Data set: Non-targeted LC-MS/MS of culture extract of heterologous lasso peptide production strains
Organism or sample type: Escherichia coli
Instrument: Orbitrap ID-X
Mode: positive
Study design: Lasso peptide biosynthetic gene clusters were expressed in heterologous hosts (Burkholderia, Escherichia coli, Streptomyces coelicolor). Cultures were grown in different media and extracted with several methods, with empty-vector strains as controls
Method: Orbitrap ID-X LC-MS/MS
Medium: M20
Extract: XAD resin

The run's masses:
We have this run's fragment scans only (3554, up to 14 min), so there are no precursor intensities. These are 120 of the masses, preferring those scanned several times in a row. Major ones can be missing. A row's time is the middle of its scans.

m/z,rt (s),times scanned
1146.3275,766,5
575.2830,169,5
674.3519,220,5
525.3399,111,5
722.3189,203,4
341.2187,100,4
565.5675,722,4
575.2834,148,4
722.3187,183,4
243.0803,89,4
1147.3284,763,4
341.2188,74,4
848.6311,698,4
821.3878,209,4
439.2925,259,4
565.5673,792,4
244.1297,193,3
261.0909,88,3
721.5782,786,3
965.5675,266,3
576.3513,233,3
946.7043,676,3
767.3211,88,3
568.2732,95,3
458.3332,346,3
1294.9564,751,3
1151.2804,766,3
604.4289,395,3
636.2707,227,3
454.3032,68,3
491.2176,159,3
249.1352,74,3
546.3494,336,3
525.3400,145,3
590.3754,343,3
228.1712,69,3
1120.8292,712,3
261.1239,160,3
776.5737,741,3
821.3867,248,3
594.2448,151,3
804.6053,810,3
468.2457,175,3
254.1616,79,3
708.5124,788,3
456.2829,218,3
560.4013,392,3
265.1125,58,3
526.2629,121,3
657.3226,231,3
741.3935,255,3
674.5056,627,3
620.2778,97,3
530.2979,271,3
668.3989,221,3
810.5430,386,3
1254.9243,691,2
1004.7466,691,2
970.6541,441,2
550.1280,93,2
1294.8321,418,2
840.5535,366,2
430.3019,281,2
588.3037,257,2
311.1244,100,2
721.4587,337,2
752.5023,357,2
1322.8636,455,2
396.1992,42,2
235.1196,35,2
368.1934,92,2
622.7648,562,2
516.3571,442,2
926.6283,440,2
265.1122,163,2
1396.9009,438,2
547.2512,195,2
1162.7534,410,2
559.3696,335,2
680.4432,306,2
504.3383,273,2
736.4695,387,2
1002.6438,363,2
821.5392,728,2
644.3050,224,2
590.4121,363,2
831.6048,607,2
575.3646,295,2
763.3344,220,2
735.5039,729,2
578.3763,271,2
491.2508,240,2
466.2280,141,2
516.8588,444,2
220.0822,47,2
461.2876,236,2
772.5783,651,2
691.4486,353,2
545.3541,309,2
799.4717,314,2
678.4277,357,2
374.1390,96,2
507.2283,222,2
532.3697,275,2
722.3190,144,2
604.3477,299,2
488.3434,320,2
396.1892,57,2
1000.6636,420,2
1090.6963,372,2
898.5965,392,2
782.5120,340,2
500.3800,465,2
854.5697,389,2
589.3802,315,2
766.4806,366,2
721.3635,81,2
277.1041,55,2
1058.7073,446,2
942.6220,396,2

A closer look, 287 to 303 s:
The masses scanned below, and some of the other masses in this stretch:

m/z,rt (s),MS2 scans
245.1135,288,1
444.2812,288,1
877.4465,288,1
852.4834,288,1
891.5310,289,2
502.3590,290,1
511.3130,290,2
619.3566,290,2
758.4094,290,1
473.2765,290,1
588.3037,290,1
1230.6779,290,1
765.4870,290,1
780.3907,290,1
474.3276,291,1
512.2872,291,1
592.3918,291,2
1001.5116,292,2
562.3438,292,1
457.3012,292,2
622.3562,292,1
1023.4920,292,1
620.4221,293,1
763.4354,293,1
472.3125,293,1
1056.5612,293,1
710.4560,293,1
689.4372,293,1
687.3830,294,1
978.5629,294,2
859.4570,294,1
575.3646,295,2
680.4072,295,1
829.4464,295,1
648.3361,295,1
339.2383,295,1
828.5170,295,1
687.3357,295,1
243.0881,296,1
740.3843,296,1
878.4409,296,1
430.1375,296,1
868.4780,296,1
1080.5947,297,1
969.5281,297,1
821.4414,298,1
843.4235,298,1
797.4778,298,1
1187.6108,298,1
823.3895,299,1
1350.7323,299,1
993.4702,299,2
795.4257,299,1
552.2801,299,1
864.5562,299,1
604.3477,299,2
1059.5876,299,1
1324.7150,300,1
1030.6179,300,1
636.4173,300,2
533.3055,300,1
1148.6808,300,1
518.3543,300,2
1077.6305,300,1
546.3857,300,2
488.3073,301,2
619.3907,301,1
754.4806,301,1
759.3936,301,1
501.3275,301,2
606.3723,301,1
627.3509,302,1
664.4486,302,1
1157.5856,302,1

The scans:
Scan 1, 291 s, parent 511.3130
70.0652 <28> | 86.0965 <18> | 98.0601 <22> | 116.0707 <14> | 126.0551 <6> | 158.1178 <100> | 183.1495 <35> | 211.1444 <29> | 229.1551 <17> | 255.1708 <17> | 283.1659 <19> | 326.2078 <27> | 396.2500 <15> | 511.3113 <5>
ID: Tentative formulas, best first: C25H43N4O7+, score 0.22. By mass alone: 158.1178 C8H16NO2+, 126.0551 C6H8NO2+, 116.0707 C5H10NO2+, 98.0601 C5H8NO+, 86.0965 C5H12N+, 70.0652 C4H8N+.

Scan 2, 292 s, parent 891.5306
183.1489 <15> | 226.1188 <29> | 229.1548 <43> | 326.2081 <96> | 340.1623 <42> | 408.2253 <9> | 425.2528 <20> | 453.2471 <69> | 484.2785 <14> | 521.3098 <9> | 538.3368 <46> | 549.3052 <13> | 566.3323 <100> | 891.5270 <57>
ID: Tentatively CCC(C)C(NC(=O)C(CC(N)=O)NC(=O)C(CCC(N)=O)NC(=O)C1CCCN1C(=O)C(N)CC(C)C)C(=O)N1CCCC1C(=O)N1CCCC1C(=O)NC(CC(C)C)C(=O)O or a related isomer (C42H70N10O11, [M+H]+).
Chance of each structure for C42H70N10O11 [M+H]+:
  CCC(C)C(NC(=O)C(CC(N)=O)NC(=O)C(CCC(N)=O)NC(=O)C1CCCN1C(=O)C(N)CC(C)C)C(=O)N1CCCC1C(=O)N1CCCC1C(=O)NC(CC(C)C)C(=O)O, p=13%
  none of these, p=87%
Peak assignments:
  183.1489 C10H19N2O+
  226.1188 C10H16N3O3+
  229.1548 C11H21N2O3+
  891.5270 C42H71N10O11+ (precursor)

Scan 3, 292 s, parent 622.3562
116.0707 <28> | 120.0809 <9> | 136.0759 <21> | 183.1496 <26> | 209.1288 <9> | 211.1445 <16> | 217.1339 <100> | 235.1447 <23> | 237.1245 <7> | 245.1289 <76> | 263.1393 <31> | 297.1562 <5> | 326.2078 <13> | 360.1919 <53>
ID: Ion formula probably C29H48N7O8+. Another ion of the same compound would help confirm this.
Peak assignments:
  116.0707 C5H10NO2+
  120.0809 C8H10N+
  136.0759 C8H10NO+
  183.1496 C10H19N2O+
  209.1288 C11H17N2O2+
  211.1445 C11H19N2O2+
  217.1339 C13H17N2O+
  235.1447 C13H19N2O2+
  245.1289 C14H17N2O2+
  263.1393 C14H19N2O3+
  297.1562 C13H21N4O4+
  360.1919 C19H26N3O4+

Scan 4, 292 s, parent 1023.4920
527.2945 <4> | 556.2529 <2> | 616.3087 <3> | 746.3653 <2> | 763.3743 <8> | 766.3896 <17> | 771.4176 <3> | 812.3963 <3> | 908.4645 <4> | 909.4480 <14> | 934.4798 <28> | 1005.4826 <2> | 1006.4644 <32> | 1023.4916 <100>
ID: C50H68N10NaO12+; most likely C50H68N10O12 as [M+Na]+. No structure assigned. Likely class: Carboxylic acids and derivatives.
Peak assignments:
  1005.4826 C50H66N10NaO11+ (loss of H2O)
  1006.4644 C50H65N9NaO12+ (loss of NH3)
  1023.4916 C50H68N10NaO12+ (precursor)

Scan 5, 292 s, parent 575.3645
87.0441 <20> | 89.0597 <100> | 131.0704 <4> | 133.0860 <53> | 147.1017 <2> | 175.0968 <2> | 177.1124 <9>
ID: Tentatively OCCOCCOCCOCCOCCOCCCCOCCOCCOCCOCCOCCOCCO or a related isomer (C26H54O13, [M+H]+). Likely class: Organooxygen compounds.
Peak assignments:
  87.0441 C4H7O2+
  89.0597 C4H9O2+
  177.1124 C8H17O4+

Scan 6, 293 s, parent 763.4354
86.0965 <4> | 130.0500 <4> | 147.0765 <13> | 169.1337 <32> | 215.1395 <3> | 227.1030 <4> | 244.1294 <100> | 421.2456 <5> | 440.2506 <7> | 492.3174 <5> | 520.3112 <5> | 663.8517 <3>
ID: C36H59N8O10+; most likely C36H58N8O10 as [M+H]+. No structure assigned.
Peak assignments:
  147.0765 C5H11N2O3+
  169.1337 C9H17N2O+
  227.1030 C10H15N2O4+
  244.1294 C10H18N3O4+

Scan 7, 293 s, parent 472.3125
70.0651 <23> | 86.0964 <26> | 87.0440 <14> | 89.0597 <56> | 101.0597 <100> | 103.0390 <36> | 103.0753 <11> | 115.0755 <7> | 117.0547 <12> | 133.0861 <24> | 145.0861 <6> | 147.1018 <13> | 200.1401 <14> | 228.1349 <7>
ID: Ion formula probably C21H46NO10+. This spectrum alone may not be enough to confirm it.
Peak assignments:
  87.0440 C4H7O2+
  89.0597 C4H9O2+
  101.0597 C5H9O2+
  103.0390 C4H7O3+
  103.0753 C5H11O2+
  115.0755 C6H11O2+
  117.0547 C5H9O3+
  145.0861 C7H13O3+
  147.1018 C7H15O3+

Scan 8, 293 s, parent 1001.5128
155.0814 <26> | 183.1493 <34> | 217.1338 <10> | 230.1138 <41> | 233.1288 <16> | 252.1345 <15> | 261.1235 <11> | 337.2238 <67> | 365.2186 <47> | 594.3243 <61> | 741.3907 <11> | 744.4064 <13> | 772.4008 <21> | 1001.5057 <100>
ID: Appears at about the same time as scan 4, and the two masses fit one molecule, C50H68N10O12, as [M+Na]+ there and [M+H]+ here. Tentatively CCC(C)C(NC(=O)C1CCCN1C(=O)CNC(=O)C1CCCN1C(=O)C(Cc1ccccc1)NC(=O)C1CCCN1C(=O)C(N)Cc1ccc(O)cc1)C(=O)N1CCCC1C(=O)NC(CC(N)=O)C(=O)O or a related isomer (C50H68N10O12, [M+H]+). Likely class: Carboxylic acids and derivatives.
Chance of each structure for C50H68N10O12 [M+H]+:
  CCC(C)C(NC(=O)C1CCCN1C(=O)CNC(=O)C1CCCN1C(=O)C(Cc1ccccc1)NC(=O)C1CCCN1C(=O)C(N)Cc1ccc(O)cc1)C(=O)N1CCCC1C(=O)NC(CC(N)=O)C(=O)O, p=38%
  none of these, p=62%
Peak assignments:
  155.0814 C7H11N2O2+
  183.1493 C10H19N2O+
  217.1338 C13H17N2O+
  230.1138 C9H16N3O4+
  233.1288 C13H17N2O2+
  252.1345 C12H18N3O3+
  261.1235 C14H17N2O3+
  337.2238 C17H29N4O3+
  1001.5057 C50H69N10O12+ (precursor)

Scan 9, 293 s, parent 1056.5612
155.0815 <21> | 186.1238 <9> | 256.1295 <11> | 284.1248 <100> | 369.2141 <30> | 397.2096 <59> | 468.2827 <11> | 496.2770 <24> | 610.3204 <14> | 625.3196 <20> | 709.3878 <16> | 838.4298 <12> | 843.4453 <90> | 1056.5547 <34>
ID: C46H78N11O17+; most likely C46H77N11O17 as [M+H]+. No structure assigned.
Peak assignments:
  155.0815 C7H11N2O2+
  186.1238 C8H16N3O2+
  256.1295 C11H18N3O4+
  1056.5547 C46H78N11O17+ (precursor)

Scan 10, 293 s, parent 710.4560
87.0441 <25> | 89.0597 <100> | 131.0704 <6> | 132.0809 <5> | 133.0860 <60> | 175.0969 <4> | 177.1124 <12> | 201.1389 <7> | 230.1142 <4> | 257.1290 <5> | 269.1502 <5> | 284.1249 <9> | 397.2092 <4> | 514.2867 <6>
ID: C31H68NO16+; most likely C31H64O16 as [M+NH4]+. No structure assigned. Likely class: Organooxygen compounds. A better scan would help confirm this.
Chance of each structure for C31H64O16 [M+NH4]+:
  COCCOCCOCCOCCOCCOCCOCCOCCOCCOCCOCCOCCOCCOCCOCCO, p=11%
  none of these, p=89%
Peak assignments:
  87.0441 C4H7O2+
  89.0597 C4H9O2+
  131.0704 C6H11O3+
  177.1124 C8H17O4+

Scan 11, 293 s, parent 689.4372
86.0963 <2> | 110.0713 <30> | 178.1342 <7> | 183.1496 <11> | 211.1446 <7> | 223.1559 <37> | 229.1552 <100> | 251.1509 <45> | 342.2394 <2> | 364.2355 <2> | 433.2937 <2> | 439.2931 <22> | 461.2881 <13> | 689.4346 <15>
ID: Tentatively CC(C)CC(NC(=O)C1CCCN1C(=O)C(CC(C)C)NC(=O)C1CCCN1C(=O)C(CC(C)C)NC(=O)C(N)Cc1cnc[nH]1)C(=O)O or a related isomer (C34H56N8O7, [M+H]+).
Chance of each structure for C34H56N8O7 [M+H]+:
  CC(C)CC(NC(=O)C1CCCN1C(=O)C(CC(C)C)NC(=O)C1CCCN1C(=O)C(CC(C)C)NC(=O)C(N)Cc1cnc[nH]1)C(=O)O, p=31%
  CC(C)CC(N)C(=O)NC(Cc1cnc[nH]1)C(=O)NC(CC(C)C)C(=O)N1CCCC1C(=O)NC(CC(C)C)C(=O)N1CCCC1C(=O)O, p=4%
  none of these, p=65%
Peak assignments:
  110.0713 C5H8N3+
  178.1342 C10H16N3+
  183.1496 C10H19N2O+
  211.1446 C11H19N2O2+
  223.1559 C11H19N4O+
  229.1552 C11H21N2O3+
  251.1509 C12H19N4O2+
  461.2881 C23H37N6O4+
  689.4346 C34H57N8O7+ (precursor)

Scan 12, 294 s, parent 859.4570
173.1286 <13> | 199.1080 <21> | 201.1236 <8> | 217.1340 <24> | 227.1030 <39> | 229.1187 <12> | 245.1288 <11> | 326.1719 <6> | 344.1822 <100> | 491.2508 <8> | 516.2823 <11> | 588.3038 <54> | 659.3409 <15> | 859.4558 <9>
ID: C41H63N8O12+; most likely C41H62N8O12 as [M+H]+. No structure assigned.
Peak assignments:
  173.1286 C8H17N2O2+
  199.1080 C9H15N2O3+
  201.1236 C9H17N2O3+
  217.1340 C13H17N2O+
  227.1030 C10H15N2O4+
  229.1187 C10H17N2O4+
  245.1288 C14H17N2O2+
  859.4558 C41H63N8O12+ (precursor)

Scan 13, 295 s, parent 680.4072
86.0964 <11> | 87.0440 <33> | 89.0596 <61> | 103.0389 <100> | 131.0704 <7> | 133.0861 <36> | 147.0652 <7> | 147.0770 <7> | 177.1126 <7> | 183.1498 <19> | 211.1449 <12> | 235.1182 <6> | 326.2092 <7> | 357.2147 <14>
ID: By mass alone: 147.0770 C5H11N2O3+, 147.0652 C6H11O4+, 131.0704 C6H11O3+, 103.0389 C4H7O3+, 89.0596 C4H9O2+, 87.0440 C4H7O2+, 86.0964 C5H12N+.

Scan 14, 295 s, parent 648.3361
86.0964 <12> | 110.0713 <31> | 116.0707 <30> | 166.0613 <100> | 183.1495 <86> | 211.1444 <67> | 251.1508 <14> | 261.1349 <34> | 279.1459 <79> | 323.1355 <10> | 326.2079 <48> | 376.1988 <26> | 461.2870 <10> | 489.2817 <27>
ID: Ion formula probably C30H46N7O9+.
Peak assignments:
  86.0964 C5H12N+
  110.0713 C5H8N3+
  116.0707 C5H10NO2+
  166.0613 C7H8N3O2+
  183.1495 C10H19N2O+
  211.1444 C11H19N2O2+
  251.1508 C12H19N4O2+
  261.1349 C13H17N4O2+
  279.1459 C13H19N4O3+
  323.1355 C14H19N4O5+
  376.1988 C18H26N5O4+

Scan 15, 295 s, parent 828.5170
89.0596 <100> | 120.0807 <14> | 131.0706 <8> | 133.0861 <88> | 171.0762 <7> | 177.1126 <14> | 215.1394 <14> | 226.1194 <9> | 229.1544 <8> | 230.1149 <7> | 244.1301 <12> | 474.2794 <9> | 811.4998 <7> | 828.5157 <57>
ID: Tentatively OCCOCCOCCOCCOCCOCCOCCOCCOCCOCCOCCOCCOCCOCCOCCOCCOCCOCCO (C36H74O19, [M+NH4]+). Likely class: Organooxygen compounds. A better scan would help confirm this.
Chance of each structure for C36H74O19 [M+NH4]+:
  OCCOCCOCCOCCOCCOCCOCCOCCOCCOCCOCCOCCOCCOCCOCCOCCOCCOCCO, p=64%
  none of these, p=36%
Peak assignments:
  89.0596 C4H9O2+
  131.0706 C6H11O3+
  177.1126 C8H17O4+
  828.5157 C36H78NO19+ (precursor)

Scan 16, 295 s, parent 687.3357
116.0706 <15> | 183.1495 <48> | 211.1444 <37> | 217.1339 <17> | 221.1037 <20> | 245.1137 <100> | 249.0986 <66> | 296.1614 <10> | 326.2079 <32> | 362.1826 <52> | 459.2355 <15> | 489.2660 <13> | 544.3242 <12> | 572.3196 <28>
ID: C33H47N6O10+; most likely C33H46N6O10 as [M+H]+. No structure assigned.
Peak assignments:
  116.0706 C5H10NO2+
  183.1495 C10H19N2O+
  211.1444 C11H19N2O2+
  217.1339 C13H17N2O+
  221.1037 C10H13N4O2+
  249.0986 C11H13N4O3+
  296.1614 C14H22N3O4+
  326.2079 C16H28N3O4+
  362.1826 C17H24N5O4+
  544.3242 C29H44N4O6+•

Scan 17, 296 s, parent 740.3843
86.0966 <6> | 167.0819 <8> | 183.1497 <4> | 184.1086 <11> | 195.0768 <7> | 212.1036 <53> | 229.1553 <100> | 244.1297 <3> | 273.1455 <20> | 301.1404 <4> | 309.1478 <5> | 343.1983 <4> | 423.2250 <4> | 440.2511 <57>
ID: By mass alone: 167.0819 C8H11N2O2+, 86.0966 C5H12N+.

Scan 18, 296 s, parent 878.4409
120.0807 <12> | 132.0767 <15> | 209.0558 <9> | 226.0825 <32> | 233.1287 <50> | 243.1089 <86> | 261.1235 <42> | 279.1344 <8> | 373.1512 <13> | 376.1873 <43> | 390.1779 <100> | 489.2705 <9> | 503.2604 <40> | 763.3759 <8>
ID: C43H60N9O11+; most likely C43H59N9O11 as [M+H]+. No structure assigned.
Peak assignments:
  120.0807 C8H10N+
  132.0767 C4H10N3O2+
  209.0558 C9H9N2O4+
  226.0825 C9H12N3O4+
  233.1287 C13H17N2O2+
  243.1089 C9H15N4O4+
  261.1235 C14H17N2O3+
  763.3759 C38H51N8O9+ (loss of C5H9NO2)

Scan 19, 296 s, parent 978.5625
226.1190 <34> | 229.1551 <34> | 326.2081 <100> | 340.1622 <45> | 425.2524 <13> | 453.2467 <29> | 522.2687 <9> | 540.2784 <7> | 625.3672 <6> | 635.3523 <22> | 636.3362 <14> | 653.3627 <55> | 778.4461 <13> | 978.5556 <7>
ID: C45H76N11O13+; most likely C45H75N11O13 as [M+H]+. No structure assigned.
Peak assignments:
  226.1190 C10H16N3O3+
  229.1551 C11H21N2O3+
  978.5556 C45H76N11O13+ (precursor)

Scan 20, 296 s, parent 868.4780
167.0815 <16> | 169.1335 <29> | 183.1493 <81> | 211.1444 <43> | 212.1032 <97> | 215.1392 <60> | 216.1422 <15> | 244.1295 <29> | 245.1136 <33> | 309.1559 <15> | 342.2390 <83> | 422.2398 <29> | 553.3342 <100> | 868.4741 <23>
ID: Ion formula probably C39H66N9O13+.
Peak assignments:
  167.0815 C8H11N2O2+
  169.1335 C9H17N2O+
  183.1493 C10H19N2O+
  211.1444 C11H19N2O2+
  212.1032 C9H14N3O3+
  215.1392 C10H19N2O3+
  244.1295 C10H18N3O4+
  245.1136 C10H17N2O5+
  309.1559 C14H21N4O4+
  868.4741 C39H66N9O13+ (precursor)

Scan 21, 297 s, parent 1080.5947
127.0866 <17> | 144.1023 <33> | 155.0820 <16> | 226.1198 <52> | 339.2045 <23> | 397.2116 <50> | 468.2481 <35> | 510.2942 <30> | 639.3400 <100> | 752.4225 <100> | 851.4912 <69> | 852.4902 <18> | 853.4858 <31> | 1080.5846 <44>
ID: By mass alone: 155.0820 C7H11N2O2+, 144.1023 C7H14NO2+, 127.0866 C6H11N2O+.

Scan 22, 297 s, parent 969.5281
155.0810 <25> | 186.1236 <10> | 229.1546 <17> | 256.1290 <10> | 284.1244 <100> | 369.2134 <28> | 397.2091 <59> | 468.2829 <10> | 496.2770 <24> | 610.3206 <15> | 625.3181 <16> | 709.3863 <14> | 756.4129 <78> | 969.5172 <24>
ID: Ion formula probably C43H73N10O15+.
Peak assignments:
  155.0810 C7H11N2O2+
  186.1236 C8H16N3O2+
  229.1546 C11H21N2O3+
  256.1290 C11H18N3O4+
  284.1244 C12H18N3O5+
  969.5172 C43H73N10O15+ (precursor)

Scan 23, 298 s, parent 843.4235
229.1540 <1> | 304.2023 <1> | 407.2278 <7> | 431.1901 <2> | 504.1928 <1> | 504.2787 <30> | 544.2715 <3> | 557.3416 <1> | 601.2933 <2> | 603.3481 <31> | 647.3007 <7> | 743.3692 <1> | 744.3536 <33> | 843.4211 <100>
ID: Ion formula probably C38H60N8NaO12+.
Chance of each structure for C38H60N8O12 [M+Na]+:
  CC(C)CC(NC(=O)C(NC(=O)C1CCCN1C(=O)C(CCC(=O)O)NC(=O)C1CCC(=O)N1)C(C)C)C(=O)NCC(=O)N1CCCC1C(=O)NC(C(=O)O)C(C)C (in silico), p=10%
  none of these, p=90%
Peak assignments:
  229.1540 C11H21N2O3+
  744.3536 C33H51N7NaO11+ (loss of C5H9NO)
  843.4211 C38H60N8NaO12+ (precursor)

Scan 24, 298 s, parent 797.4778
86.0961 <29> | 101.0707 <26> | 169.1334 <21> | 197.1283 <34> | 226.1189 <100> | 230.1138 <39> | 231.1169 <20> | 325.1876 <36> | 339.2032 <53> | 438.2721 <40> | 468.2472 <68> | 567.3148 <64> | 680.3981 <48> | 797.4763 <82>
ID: C37H65N8O11+; most likely C37H64N8O11 as [M+H]+. No structure assigned.
Peak assignments:
  86.0961 C5H12N+
  101.0707 C4H9N2O+
  169.1334 C9H17N2O+
  197.1283 C10H17N2O2+
  226.1189 C10H16N3O3+
  230.1138 C9H16N3O4+
  438.2721 C21H36N5O5+
  680.3981 C32H54N7O9+ (loss of C5H11NO2)
  797.4763 C37H65N8O11+ (precursor)

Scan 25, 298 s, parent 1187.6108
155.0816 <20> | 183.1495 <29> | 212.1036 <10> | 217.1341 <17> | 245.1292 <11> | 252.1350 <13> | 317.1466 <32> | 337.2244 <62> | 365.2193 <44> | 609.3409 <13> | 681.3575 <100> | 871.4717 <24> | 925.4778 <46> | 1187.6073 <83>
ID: C58H83N12O15+; most likely C58H82N12O15 as [M+H]+. No structure assigned.
Peak assignments:
  155.0816 C7H11N2O2+
  183.1495 C10H19N2O+
  212.1036 C9H14N3O3+
  217.1341 C13H17N2O+
  245.1292 C14H17N2O2+
  252.1350 C12H18N3O3+
  337.2244 C17H29N4O3+
  1187.6073 C58H83N12O15+ (precursor)

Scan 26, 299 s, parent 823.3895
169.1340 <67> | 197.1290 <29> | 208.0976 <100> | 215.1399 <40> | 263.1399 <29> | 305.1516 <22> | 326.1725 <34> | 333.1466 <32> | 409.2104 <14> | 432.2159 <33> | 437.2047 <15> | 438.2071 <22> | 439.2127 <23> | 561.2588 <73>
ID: By mass alone: 169.1340 C9H17N2O+.

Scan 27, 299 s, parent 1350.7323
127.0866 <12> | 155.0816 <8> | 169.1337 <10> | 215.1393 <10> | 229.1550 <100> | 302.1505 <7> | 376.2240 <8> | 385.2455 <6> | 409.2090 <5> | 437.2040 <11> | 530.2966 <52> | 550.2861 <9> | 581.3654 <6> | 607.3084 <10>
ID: By mass alone: 169.1337 C9H17N2O+, 155.0816 C7H11N2O2+, 127.0866 C6H11N2O+.

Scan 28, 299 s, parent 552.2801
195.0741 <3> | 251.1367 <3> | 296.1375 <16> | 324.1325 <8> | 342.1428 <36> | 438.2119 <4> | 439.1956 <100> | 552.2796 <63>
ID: Tentatively CC(C)CC(NC(=O)C1CCCN1C(=O)C(Cc1ccccc1)NC(=O)C1CCCN1C(=O)CN)C(=O)O or a related isomer (C27H39N5O6, [M+Na]+). Likely class: Polypeptides.
Peak assignments:
  296.1375 C15H19N3NaO2+
  324.1325 C16H19N3NaO3+
  342.1428 C16H21N3NaO4+
  439.1956 C21H28N4NaO5+ (loss of C6H11NO)
  552.2796 C27H39N5NaO6+ (precursor)

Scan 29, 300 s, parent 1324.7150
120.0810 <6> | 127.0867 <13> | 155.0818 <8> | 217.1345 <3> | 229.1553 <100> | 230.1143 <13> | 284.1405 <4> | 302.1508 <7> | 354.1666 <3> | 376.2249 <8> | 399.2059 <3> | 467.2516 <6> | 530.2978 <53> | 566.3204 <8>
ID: By mass alone: 155.0818 C7H11N2O2+, 127.0867 C6H11N2O+, 120.0810 C8H10N+.

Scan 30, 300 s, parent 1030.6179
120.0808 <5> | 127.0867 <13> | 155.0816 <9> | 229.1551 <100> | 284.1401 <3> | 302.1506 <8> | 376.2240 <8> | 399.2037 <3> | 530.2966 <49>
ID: By mass alone: 155.0816 C7H11N2O2+, 127.0867 C6H11N2O+.

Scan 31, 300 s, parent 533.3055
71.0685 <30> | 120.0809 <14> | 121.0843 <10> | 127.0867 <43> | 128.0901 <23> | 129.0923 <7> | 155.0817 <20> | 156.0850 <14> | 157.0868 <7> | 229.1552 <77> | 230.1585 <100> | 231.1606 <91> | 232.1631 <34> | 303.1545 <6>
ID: By mass alone: 155.0817 C7H11N2O2+, 127.0867 C6H11N2O+, 120.0809 C8H10N+.

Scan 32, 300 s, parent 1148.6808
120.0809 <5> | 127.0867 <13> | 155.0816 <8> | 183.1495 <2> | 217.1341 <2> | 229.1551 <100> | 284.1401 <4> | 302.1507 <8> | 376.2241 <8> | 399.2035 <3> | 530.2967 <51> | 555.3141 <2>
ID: By mass alone: 155.0816 C7H11N2O2+, 127.0867 C6H11N2O+.

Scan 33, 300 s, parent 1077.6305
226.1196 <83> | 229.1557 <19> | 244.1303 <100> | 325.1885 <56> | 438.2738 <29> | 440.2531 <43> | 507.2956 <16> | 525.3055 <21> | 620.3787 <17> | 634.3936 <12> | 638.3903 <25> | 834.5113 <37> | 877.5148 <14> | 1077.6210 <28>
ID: C50H85N12O14+; most likely C50H84N12O14 as [M+H]+. No structure assigned.
Peak assignments:
  226.1196 C10H16N3O3+
  229.1557 C11H21N2O3+
  325.1885 C16H21N8+
  1077.6210 C50H85N12O14+ (precursor)

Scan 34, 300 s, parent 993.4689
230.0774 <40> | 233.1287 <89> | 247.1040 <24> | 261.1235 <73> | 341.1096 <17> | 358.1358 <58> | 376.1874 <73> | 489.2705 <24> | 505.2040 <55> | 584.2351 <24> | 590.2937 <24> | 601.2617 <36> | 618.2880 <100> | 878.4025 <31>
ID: C47H65N10O14+; most likely C47H64N10O14 as [M+H]+. No structure assigned.
Peak assignments:
  230.0774 C8H12N3O5+
  233.1287 C13H17N2O2+
  247.1040 C8H15N4O5+
  261.1235 C14H17N2O3+
  878.4025 C42H56N9O12+ (loss of C5H9NO2)

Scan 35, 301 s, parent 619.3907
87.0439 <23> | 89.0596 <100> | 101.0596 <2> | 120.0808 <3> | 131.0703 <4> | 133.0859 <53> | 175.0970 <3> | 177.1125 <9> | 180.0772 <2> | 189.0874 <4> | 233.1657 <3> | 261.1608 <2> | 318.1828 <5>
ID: Ion formula probably C28H59O14+.
Peak assignments:
  87.0439 C4H7O2+
  89.0596 C4H9O2+
  131.0703 C6H11O3+
  177.1125 C8H17O4+

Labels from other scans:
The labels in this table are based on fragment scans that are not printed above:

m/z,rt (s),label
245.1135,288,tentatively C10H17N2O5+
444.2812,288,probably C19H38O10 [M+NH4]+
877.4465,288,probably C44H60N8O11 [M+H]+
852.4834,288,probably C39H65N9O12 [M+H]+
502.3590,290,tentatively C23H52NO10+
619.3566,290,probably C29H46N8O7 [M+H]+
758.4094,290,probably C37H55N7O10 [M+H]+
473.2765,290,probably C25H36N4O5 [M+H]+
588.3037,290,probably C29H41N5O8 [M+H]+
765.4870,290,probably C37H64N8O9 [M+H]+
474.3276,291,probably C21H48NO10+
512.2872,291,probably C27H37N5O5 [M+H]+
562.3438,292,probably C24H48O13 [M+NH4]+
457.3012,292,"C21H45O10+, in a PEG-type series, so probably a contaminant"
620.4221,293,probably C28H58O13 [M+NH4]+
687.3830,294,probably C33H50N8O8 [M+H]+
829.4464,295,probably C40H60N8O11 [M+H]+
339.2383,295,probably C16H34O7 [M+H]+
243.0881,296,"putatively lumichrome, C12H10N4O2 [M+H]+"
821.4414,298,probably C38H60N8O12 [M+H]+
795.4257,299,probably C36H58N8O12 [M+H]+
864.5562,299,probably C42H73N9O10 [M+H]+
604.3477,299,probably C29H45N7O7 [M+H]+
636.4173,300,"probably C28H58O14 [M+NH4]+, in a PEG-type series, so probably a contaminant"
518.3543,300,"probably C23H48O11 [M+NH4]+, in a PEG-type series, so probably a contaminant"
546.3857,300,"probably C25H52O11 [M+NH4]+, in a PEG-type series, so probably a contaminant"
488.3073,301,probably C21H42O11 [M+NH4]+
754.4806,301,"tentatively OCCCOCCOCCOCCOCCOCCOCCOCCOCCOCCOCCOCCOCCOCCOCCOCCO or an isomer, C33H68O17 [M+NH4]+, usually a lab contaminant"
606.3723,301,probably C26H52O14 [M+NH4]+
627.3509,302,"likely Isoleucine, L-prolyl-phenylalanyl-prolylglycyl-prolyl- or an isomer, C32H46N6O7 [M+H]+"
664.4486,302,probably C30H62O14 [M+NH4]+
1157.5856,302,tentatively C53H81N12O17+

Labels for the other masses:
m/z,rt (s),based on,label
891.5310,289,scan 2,"tentatively CCC(C)C(NC(=O)C(CC(N)=O)NC(=O)C(CCC(N)=O)NC(=O)C1CCCN1C(=O)C(N)CC(C)C)C(=O)N1CCCC1C(=O)N1CCCC1C(=O)NC(CC(C)C)C(=O)O or an isomer, C42H70N10O11 [M+H]+"
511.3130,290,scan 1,not assigned
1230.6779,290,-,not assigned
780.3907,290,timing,probably [M+Na]+ of the molecule that gives 758.4094 (C37H55N7O10)
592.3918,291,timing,"probably [M+NH4]+ of the molecule that gives 575.3646 (tentatively OCCOCCOCCOCCOCCOCCCCOCCOCCOCCOCCOCCOCCO or an isomer), usually a lab contaminant"
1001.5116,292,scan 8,"tentatively CCC(C)C(NC(=O)C1CCCN1C(=O)CNC(=O)C1CCCN1C(=O)C(Cc1ccccc1)NC(=O)C1CCCN1C(=O)C(N)Cc1ccc(O)cc1)C(=O)N1CCCC1C(=O)NC(CC(N)=O)C(=O)O or an isomer, C50H68N10O12 [M+H]+"
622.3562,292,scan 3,tentatively C29H48N7O8+
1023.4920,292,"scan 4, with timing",probably [M+Na]+ of the molecule that gives 1001.5116 (C50H68N10O12)
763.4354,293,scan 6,probably C36H58N8O10 [M+H]+
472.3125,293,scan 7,tentatively C21H46NO10+
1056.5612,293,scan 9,probably C46H77N11O17 [M+H]+
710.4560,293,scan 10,probably C31H64O16 [M+NH4]+
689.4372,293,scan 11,"tentatively CC(C)CC(NC(=O)C1CCCN1C(=O)C(CC(C)C)NC(=O)C1CCCN1C(=O)C(CC(C)C)NC(=O)C(N)Cc1cnc[nH]1)C(=O)O or an isomer, C34H56N8O7 [M+H]+"
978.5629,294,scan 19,probably C45H75N11O13 [M+H]+
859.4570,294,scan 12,probably C41H62N8O12 [M+H]+
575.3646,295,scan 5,"tentatively OCCOCCOCCOCCOCCOCCCCOCCOCCOCCOCCOCCOCCO or an isomer, C26H54O13 [M+H]+, usually a lab contaminant"
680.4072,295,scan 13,not assigned
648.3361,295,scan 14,tentatively C30H46N7O9+
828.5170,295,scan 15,"tentatively OCCOCCOCCOCCOCCOCCOCCOCCOCCOCCOCCOCCOCCOCCOCCOCCOCCOCCO, C36H74O19 [M+NH4]+, usually a lab contaminant"
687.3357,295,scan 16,probably C33H46N6O10 [M+H]+
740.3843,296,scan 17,not assigned
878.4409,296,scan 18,probably C43H59N9O11 [M+H]+
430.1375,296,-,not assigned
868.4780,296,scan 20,tentatively C39H66N9O13+
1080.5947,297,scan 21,not assigned
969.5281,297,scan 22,tentatively C43H73N10O15+
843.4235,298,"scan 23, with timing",probably [M+Na]+ of the molecule that gives 821.4414 (C38H60N8O12)
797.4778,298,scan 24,probably C37H64N8O11 [M+H]+
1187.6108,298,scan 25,probably C58H82N12O15 [M+H]+
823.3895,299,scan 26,not assigned
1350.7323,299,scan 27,not assigned
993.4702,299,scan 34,probably C47H64N10O14 [M+H]+
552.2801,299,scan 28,"tentatively CC(C)CC(NC(=O)C1CCCN1C(=O)C(Cc1ccccc1)NC(=O)C1CCCN1C(=O)CN)C(=O)O or an isomer, C27H39N5O6 [M+Na]+"
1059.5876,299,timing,probably [2M+H]+ of the molecule that gives 552.2801 (C27H39N5O6)
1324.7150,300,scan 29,not assigned
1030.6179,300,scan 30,not assigned
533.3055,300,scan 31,not assigned
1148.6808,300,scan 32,not assigned
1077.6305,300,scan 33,probably C50H84N12O14 [M+H]+
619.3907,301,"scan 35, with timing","probably [M+H]+ of the molecule that gives 636.4173 (C28H58O14), in a PEG-type series, so probably a contaminant"
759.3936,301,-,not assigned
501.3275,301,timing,"probably [M+H]+ of the molecule that gives 518.3543 (C23H48O11), in a PEG-type series, so probably a contaminant"

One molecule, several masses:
- At 290 s, 2 masses probably come from one molecule, C37H55N7O10: 758.4094 [M+H]+ and 780.3907 [M+Na]+.
- At 292 s, 2 masses probably come from one molecule, tentatively CCC(C)C(NC(=O)C1CCCN1C(=O)CNC(=O)C1CCCN1C(=O)C(Cc1ccccc1)NC(=O)C1CCCN1C(=O)C(N)Cc1ccc(O)cc1)C(=O)N1CCCC1C(=O)NC(CC(N)=O)C(=O)O or an isomer (C50H68N10O12): 1001.5116 [M+H]+ and 1023.4920 [M+Na]+.
- At 295 s, 2 masses probably come from one molecule, tentatively OCCOCCOCCOCCOCCOCCCCOCCOCCOCCOCCOCCOCCO or an isomer (C26H54O13), usually a lab contaminant: 575.3646 [M+H]+ and 592.3918 [M+NH4]+.
- At 298 s, 2 masses probably come from one molecule, C38H60N8O12: 821.4414 [M+H]+ and 843.4235 [M+Na]+.
- At 299 s, 2 masses probably come from one molecule, tentatively CC(C)CC(NC(=O)C1CCCN1C(=O)C(Cc1ccccc1)NC(=O)C1CCCN1C(=O)CN)C(=O)O or an isomer (C27H39N5O6): 552.2801 [M+Na]+ and 1059.5876 [2M+H]+.
- At 300 s, 2 masses probably come from one molecule, C28H58O14, in a PEG-type series, so probably a contaminant: 636.4173 [M+NH4]+ and 619.3907 [M+H]+.
- At 300 s, 2 masses probably come from one molecule, C23H48O11, in a PEG-type series, so probably a contaminant: 518.3543 [M+NH4]+ and 501.3275 [M+H]+.